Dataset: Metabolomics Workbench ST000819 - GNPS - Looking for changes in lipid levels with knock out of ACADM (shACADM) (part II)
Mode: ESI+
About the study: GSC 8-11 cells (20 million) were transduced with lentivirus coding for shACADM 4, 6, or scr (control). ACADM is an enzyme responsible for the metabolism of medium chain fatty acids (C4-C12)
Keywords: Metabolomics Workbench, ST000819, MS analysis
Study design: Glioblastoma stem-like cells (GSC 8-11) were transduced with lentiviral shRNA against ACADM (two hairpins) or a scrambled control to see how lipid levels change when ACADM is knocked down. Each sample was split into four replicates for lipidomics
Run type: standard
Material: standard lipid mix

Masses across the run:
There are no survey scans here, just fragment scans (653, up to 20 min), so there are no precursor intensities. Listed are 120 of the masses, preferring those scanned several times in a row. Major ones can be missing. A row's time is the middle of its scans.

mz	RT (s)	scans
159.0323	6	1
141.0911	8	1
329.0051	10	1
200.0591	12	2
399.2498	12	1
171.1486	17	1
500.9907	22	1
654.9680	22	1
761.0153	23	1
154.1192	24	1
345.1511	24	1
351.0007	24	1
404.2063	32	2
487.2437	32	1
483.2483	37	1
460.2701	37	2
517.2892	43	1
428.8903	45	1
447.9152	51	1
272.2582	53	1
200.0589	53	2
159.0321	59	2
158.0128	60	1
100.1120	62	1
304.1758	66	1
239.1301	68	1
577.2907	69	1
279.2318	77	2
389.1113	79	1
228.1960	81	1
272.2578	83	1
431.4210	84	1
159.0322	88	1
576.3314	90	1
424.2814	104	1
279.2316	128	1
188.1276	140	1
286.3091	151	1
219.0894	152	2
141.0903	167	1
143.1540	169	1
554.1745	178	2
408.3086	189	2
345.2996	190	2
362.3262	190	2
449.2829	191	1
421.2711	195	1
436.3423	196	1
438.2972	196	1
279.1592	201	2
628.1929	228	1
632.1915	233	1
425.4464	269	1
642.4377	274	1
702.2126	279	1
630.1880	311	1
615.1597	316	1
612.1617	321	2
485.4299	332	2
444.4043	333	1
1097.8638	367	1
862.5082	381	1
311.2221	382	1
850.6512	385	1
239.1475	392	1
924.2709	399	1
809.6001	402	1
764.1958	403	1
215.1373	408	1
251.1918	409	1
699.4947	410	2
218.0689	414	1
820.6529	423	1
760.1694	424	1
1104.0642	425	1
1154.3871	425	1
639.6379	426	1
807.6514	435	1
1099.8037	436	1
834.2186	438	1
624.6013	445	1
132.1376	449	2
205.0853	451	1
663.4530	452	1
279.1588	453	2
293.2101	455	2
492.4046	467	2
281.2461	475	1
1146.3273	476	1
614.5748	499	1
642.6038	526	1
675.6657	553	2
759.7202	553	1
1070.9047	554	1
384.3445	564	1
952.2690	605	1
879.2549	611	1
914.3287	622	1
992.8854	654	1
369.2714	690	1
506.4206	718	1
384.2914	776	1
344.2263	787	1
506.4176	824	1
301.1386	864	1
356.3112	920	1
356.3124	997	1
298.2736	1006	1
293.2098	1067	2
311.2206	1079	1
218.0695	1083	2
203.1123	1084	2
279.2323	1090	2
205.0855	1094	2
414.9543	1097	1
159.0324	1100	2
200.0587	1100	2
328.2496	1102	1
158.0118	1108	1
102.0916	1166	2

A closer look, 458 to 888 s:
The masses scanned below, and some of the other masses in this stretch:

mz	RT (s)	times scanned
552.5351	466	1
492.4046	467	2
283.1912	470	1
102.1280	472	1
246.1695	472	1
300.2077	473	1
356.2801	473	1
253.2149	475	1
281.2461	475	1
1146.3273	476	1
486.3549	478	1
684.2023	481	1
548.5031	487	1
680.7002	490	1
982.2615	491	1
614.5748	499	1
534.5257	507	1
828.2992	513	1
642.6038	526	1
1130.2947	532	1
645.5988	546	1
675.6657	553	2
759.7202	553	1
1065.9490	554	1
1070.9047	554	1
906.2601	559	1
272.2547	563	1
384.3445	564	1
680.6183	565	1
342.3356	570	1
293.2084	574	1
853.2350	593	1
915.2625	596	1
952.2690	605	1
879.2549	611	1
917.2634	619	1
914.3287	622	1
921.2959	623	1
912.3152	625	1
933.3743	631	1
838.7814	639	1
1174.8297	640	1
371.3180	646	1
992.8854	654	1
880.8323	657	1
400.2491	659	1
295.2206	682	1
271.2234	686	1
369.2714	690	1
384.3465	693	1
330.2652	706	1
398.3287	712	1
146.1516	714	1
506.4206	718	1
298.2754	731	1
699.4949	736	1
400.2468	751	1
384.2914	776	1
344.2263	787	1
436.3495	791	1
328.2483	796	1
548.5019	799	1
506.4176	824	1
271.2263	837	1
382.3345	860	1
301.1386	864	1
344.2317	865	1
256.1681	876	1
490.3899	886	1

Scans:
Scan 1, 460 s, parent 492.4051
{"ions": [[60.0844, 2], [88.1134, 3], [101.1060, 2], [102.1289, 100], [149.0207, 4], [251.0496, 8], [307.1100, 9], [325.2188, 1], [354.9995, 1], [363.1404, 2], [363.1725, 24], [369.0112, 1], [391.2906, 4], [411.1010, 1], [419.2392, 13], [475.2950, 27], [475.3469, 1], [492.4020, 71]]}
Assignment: Ion formula probably C30H54NO4+. The call may need more than this one scan.

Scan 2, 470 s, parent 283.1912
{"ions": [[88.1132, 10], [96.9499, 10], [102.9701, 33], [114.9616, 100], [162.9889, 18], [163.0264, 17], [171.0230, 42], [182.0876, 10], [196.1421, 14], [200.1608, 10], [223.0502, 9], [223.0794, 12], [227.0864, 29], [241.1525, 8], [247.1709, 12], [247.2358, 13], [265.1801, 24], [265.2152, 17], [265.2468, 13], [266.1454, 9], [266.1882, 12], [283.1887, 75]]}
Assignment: Neutral losses: H2O to 265.1801, 2 H2O to 247.1709.

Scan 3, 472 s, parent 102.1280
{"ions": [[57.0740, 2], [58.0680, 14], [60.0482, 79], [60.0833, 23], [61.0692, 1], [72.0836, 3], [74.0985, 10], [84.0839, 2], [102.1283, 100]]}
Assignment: Ion formula probably C6H16N+. Much of the strong signal is not assigned to this ion.

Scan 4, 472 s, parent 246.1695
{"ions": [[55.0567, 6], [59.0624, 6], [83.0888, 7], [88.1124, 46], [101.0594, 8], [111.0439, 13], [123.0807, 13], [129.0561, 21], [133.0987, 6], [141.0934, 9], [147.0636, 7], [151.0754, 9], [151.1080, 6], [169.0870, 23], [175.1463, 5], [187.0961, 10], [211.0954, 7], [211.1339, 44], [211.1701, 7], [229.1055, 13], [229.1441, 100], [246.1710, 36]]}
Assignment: Ion formula probably C12H24NO4+. The call may need more than this one scan. Estimated probability 0.63.
Peak formulas, by exact mass: 101.0594: C5H9O2+ (C7H15NO2 lost); 111.0439: C6H7O2+; 123.0807: C8H11O+; 151.0754: C9H11O2+; 187.0961: C9H15O4+ (C3H9N lost); 211.1339: C12H19O3+ (H2O + NH3 lost); 229.1441: C12H21O4+ (NH3 lost); 246.1710: precursor

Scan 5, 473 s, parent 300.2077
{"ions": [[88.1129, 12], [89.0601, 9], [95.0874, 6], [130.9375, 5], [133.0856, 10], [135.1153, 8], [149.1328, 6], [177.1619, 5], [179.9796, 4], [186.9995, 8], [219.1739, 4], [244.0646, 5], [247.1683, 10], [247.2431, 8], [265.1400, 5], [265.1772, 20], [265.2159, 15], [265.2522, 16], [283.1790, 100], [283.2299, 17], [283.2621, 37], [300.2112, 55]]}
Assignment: Low-mass fragments fit 149.1328 C11H17+, 89.0601 C4H9O2+, 88.1129 C5H14N+.

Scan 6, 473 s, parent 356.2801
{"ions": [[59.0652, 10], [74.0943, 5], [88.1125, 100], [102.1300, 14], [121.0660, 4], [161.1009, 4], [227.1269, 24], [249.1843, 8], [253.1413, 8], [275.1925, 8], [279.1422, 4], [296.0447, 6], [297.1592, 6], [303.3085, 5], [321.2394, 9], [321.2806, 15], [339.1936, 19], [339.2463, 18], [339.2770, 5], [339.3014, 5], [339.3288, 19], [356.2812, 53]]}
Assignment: Low-mass fragments fit 88.1125 C5H14N+. Formula candidates: C20H38NO4+, score 0.08.

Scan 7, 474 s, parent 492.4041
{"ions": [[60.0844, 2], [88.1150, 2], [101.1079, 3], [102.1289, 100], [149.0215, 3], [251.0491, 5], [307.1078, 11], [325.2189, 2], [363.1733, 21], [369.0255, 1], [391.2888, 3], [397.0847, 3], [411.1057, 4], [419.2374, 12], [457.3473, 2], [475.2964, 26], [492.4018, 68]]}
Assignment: Ion formula probably C30H54NO4+. The call may need more than this one scan.

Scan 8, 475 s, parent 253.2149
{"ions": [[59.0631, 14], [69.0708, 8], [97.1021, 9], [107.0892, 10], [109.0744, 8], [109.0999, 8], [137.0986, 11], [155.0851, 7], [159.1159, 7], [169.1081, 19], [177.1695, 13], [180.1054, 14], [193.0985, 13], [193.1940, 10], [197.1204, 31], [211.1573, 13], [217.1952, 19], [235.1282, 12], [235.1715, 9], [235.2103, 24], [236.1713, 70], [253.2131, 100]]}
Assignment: Neutral losses: C2H4O2 to 193.1940.

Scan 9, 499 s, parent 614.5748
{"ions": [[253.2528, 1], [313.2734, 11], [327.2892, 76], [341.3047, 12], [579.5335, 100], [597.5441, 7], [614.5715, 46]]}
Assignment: diacylglycerol; DG 17:0_17:0; C37H72O5; [M+NH4]+.
Peak formulas, by exact mass: 313.2734: C19H37O3+; 327.2892: C20H39O3+; 341.3047: C21H41O3+; 579.5335: C37H71O4+ (H2O + NH3 lost); 597.5441: C37H73O5+ (NH3 lost); 614.5715: precursor

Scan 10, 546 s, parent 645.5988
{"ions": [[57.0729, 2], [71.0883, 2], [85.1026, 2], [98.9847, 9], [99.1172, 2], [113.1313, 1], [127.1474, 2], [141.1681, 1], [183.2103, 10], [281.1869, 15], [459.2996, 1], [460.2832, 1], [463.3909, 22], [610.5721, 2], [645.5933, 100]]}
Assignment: C39H82O4P+; most likely C39H81O4P as [M+H]+. No structure assigned. Estimated probability 0.98. Class: Organic phosphoric acids and derivatives.
Ranked candidates for C39H81O4P [M+H]+: tritridecyl phosphate, CCCCCCCCCCCCCOP(=O)(OCCCCCCCCCCCCC)OCCCCCCCCCCCCC 13%; tris(11-methyldodecyl) phosphate, CC(C)CCCCCCCCCCOP(=O)(OCCCCCCCCCCC(C)C)OCCCCCCCCCCC(C)C 11%; tris(10,10-dimethylundecyl) phosphate, CC(C)(C)CCCCCCCCCOP(=O)(OCCCCCCCCCC(C)(C)C)OCCCCCCCCCC(C)(C)C 11%; tris(2,3,3-trimethyldecan-2-yl) phosphate, CCCCCCCC(C)(C)C(C)(C)OP(=O)(OC(C)(C)C(C)(C)CCCCCCC)OC(C)(C)C(C)(C)CCCCCCC 4%; other 61%
Peak formulas, by exact mass: 98.9847: H4O4P+; 99.1172: C7H15+; 113.1313: C8H17+; 127.1474: C9H19+; 183.2103: C13H27+; 281.1869: C13H30O4P+; 463.3909: C26H56O4P+ (C13H26 lost); 645.5933: precursor

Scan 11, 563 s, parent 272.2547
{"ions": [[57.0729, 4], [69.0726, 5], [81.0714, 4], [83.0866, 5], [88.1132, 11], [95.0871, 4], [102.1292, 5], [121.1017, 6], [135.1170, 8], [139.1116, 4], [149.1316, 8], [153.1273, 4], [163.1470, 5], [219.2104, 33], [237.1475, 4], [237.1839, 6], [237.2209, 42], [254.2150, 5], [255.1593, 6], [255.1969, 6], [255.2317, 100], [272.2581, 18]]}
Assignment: Unknown.

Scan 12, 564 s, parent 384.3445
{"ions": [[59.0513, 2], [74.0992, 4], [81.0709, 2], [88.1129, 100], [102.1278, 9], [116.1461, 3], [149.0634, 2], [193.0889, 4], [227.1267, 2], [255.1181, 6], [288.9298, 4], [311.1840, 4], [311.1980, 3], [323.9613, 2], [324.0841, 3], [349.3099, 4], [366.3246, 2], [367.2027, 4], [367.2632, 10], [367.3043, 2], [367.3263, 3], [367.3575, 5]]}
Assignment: Low-mass fragments fit 102.1278 C6H16N+, 88.1129 C5H14N+. Formula candidates: C23H46NO3+, score 0.26.

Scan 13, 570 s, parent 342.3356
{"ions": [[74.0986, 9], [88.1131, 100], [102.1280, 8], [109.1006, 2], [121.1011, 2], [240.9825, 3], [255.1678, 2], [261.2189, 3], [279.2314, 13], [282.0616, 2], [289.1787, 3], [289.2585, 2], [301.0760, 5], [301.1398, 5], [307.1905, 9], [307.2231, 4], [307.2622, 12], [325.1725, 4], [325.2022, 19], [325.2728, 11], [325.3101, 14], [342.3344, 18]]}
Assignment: Ion formula probably C21H44NO2+.

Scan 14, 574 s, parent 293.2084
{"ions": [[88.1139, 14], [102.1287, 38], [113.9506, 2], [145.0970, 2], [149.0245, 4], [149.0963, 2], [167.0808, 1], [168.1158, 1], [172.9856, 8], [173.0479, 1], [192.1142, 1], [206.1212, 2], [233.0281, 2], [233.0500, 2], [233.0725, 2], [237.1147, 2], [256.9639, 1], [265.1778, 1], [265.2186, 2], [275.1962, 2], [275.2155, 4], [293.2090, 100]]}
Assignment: The ion is C16H30NaO3+. Another ion of the same compound would help confirm this.

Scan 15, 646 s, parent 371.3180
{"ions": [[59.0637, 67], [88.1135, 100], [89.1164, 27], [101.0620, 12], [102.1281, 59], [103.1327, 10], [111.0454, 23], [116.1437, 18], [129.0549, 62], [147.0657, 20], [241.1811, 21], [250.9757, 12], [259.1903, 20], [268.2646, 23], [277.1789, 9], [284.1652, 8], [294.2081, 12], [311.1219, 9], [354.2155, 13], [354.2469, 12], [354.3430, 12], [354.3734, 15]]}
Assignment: Low-mass fragments fit 129.0549 C6H9O3+, 116.1437 C7H18N+, 102.1281 C6H16N+.

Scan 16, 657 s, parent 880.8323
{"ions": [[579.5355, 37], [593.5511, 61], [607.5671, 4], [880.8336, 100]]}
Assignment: C55H110NO6+; most likely C55H106O6 as [M+NH4]+. No structure assigned. Estimated probability 1.00. Class: Glycerolipids.
Peak formulas, by exact mass: 579.5355: C37H71O4+; 593.5511: C38H73O4+; 607.5671: C39H75O4+; 880.8336: precursor

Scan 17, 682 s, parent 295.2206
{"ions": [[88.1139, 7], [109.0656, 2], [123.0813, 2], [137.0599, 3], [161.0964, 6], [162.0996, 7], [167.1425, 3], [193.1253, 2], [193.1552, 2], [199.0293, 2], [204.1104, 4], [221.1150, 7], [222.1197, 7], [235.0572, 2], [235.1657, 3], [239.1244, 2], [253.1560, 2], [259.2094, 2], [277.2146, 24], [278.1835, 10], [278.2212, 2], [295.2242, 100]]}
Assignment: Unassigned.

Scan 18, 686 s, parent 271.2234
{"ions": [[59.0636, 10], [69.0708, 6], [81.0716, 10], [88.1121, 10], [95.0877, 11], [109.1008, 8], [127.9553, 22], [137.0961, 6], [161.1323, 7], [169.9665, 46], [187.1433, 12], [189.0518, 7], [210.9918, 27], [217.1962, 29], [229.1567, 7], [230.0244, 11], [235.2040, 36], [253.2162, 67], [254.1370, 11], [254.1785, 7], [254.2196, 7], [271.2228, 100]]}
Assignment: Unassigned.

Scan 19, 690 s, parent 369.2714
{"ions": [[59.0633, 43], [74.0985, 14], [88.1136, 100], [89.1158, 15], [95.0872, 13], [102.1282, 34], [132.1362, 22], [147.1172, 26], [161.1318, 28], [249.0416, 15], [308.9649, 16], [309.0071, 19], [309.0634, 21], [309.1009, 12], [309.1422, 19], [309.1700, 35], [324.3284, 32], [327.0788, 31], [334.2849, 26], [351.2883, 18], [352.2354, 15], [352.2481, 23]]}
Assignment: Low-mass fragments fit 161.1318 C12H17+, 147.1172 C11H15+, 102.1282 C6H16N+.

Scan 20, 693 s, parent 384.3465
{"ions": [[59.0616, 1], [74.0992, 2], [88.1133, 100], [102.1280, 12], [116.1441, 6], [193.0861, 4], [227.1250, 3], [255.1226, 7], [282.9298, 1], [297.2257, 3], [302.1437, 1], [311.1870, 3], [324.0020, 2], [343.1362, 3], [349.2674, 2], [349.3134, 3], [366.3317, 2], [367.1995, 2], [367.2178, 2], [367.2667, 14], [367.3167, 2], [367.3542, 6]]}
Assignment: Low-mass fragments fit 116.1441 C7H18N+, 102.1280 C6H16N+.

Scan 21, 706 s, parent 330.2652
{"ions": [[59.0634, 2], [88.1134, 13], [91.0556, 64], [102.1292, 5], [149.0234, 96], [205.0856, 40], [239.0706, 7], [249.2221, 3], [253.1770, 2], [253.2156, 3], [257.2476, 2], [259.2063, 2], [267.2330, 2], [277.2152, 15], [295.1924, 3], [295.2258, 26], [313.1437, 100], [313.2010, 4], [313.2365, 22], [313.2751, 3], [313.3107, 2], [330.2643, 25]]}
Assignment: The ion is C18H36NO4+.

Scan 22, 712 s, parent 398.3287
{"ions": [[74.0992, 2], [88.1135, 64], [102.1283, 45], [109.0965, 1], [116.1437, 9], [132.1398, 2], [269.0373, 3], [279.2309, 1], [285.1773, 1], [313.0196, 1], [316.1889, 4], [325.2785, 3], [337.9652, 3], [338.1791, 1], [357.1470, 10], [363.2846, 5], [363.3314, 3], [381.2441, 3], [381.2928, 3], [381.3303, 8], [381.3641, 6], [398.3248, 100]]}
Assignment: Low-mass fragments fit 116.1437 C7H18N+, 102.1283 C6H16N+.

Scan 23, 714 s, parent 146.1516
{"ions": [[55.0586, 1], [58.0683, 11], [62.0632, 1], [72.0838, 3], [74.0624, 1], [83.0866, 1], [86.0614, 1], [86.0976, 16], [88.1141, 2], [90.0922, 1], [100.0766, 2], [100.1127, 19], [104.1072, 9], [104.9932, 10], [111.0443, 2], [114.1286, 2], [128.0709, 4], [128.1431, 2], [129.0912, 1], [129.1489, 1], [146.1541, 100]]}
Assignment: Low-mass fragments fit 128.1431 C8H18N+, 100.1127 C6H14N+.

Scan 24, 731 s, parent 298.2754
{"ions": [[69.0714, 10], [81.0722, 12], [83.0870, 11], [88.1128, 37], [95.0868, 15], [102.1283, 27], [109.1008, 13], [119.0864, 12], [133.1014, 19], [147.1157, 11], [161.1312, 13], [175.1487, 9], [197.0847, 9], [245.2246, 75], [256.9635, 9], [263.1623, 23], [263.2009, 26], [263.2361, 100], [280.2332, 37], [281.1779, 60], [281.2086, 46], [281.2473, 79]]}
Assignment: Neutral losses: NH3 to 281.2473. Formula candidates: C18H36NO2+, score 0.69. Under C18H36NO2+: peaks explained: 281.2473 C18H33O2+, 263.2361 C18H31O+, 245.2246 C18H29+, 161.1312 C12H17+, 147.1157 C11H15+, 133.1014 C10H13+, 109.1008 C8H13+, 102.1283 C6H16N+, 88.1128 C5H14N+.

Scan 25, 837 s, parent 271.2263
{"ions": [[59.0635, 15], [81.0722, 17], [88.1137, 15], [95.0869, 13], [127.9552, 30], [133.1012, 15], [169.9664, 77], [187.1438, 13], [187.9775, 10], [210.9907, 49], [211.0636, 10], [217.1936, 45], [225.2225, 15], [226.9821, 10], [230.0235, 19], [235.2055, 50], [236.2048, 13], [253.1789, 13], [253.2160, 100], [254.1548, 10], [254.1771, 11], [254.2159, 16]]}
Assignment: Neutral losses: H2O to 253.2160, 2 H2O to 235.2055, 3 H2O to 217.1936.

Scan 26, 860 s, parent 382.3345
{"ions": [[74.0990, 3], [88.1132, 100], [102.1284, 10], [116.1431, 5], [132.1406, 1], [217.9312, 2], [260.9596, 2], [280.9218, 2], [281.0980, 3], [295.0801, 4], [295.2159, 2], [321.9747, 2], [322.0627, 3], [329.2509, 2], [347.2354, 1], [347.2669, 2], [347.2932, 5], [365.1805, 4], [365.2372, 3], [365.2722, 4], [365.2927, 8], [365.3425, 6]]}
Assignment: Low-mass fragments fit 116.1431 C7H18N+, 102.1284 C6H16N+.

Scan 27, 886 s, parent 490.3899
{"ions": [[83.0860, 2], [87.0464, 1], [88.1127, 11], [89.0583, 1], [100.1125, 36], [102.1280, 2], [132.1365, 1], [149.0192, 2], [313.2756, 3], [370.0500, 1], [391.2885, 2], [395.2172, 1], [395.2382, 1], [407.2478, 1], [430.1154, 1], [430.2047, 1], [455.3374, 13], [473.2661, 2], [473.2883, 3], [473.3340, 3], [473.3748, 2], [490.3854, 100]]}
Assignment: C30H52NO4+; most likely C30H51NO4 as [M+H]+. No structure assigned. Estimated probability 0.79.
Peak formulas, by exact mass: 83.0860: C6H11+; 88.1127: C5H14N+; 100.1125: C6H14N+; 102.1280: C6H16N+; 490.3854: precursor

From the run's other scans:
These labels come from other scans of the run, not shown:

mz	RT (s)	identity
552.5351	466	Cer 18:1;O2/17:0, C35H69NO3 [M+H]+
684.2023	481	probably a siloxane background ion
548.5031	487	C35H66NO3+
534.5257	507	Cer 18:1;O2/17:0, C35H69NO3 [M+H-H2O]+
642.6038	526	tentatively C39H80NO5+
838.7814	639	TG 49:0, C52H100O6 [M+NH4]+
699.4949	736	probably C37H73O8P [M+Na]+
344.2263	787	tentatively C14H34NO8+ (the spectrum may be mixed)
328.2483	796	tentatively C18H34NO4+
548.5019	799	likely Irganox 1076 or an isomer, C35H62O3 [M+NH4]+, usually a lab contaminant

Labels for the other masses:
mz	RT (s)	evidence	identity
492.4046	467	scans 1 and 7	tentatively C30H54NO4+
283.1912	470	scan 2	unknown
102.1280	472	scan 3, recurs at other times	tentatively C6H16N+ (the spectrum may be mixed) (perhaps background, or a peak's tail)
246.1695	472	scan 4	tentatively C12H24NO4+
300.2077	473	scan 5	unknown
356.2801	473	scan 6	unknown
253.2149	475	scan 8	unknown
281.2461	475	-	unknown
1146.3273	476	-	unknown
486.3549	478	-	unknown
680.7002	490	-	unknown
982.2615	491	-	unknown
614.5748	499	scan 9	DG 17:0_17:0, C37H72O5 [M+NH4]+
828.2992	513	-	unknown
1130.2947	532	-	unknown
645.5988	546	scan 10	probably C39H81O4P [M+H]+
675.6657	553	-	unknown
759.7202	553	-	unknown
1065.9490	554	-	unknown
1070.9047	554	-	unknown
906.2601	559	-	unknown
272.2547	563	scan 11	unknown
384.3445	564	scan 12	unknown
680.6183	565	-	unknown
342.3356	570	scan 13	tentatively C21H44NO2+
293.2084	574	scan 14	probably C16H30NaO3+
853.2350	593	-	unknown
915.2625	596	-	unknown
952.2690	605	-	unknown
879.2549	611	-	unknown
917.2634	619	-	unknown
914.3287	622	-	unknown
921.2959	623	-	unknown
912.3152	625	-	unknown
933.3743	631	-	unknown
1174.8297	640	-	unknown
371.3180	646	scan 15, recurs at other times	unknown (perhaps background, or a peak's tail)
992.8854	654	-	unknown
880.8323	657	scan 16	probably C55H106O6 [M+NH4]+
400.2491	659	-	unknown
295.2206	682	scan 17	unknown
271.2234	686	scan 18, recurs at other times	unknown (perhaps background, or a peak's tail)
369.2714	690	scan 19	unknown
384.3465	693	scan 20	unknown
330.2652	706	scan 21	probably C18H36NO4+
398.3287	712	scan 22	unknown
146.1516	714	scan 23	unknown
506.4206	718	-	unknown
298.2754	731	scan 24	unknown
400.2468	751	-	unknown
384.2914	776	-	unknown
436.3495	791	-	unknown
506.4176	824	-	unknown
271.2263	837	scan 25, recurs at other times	unknown (perhaps background, or a peak's tail)
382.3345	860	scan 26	unknown
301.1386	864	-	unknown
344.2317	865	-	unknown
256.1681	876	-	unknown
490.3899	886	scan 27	probably C30H51NO4 [M+H]+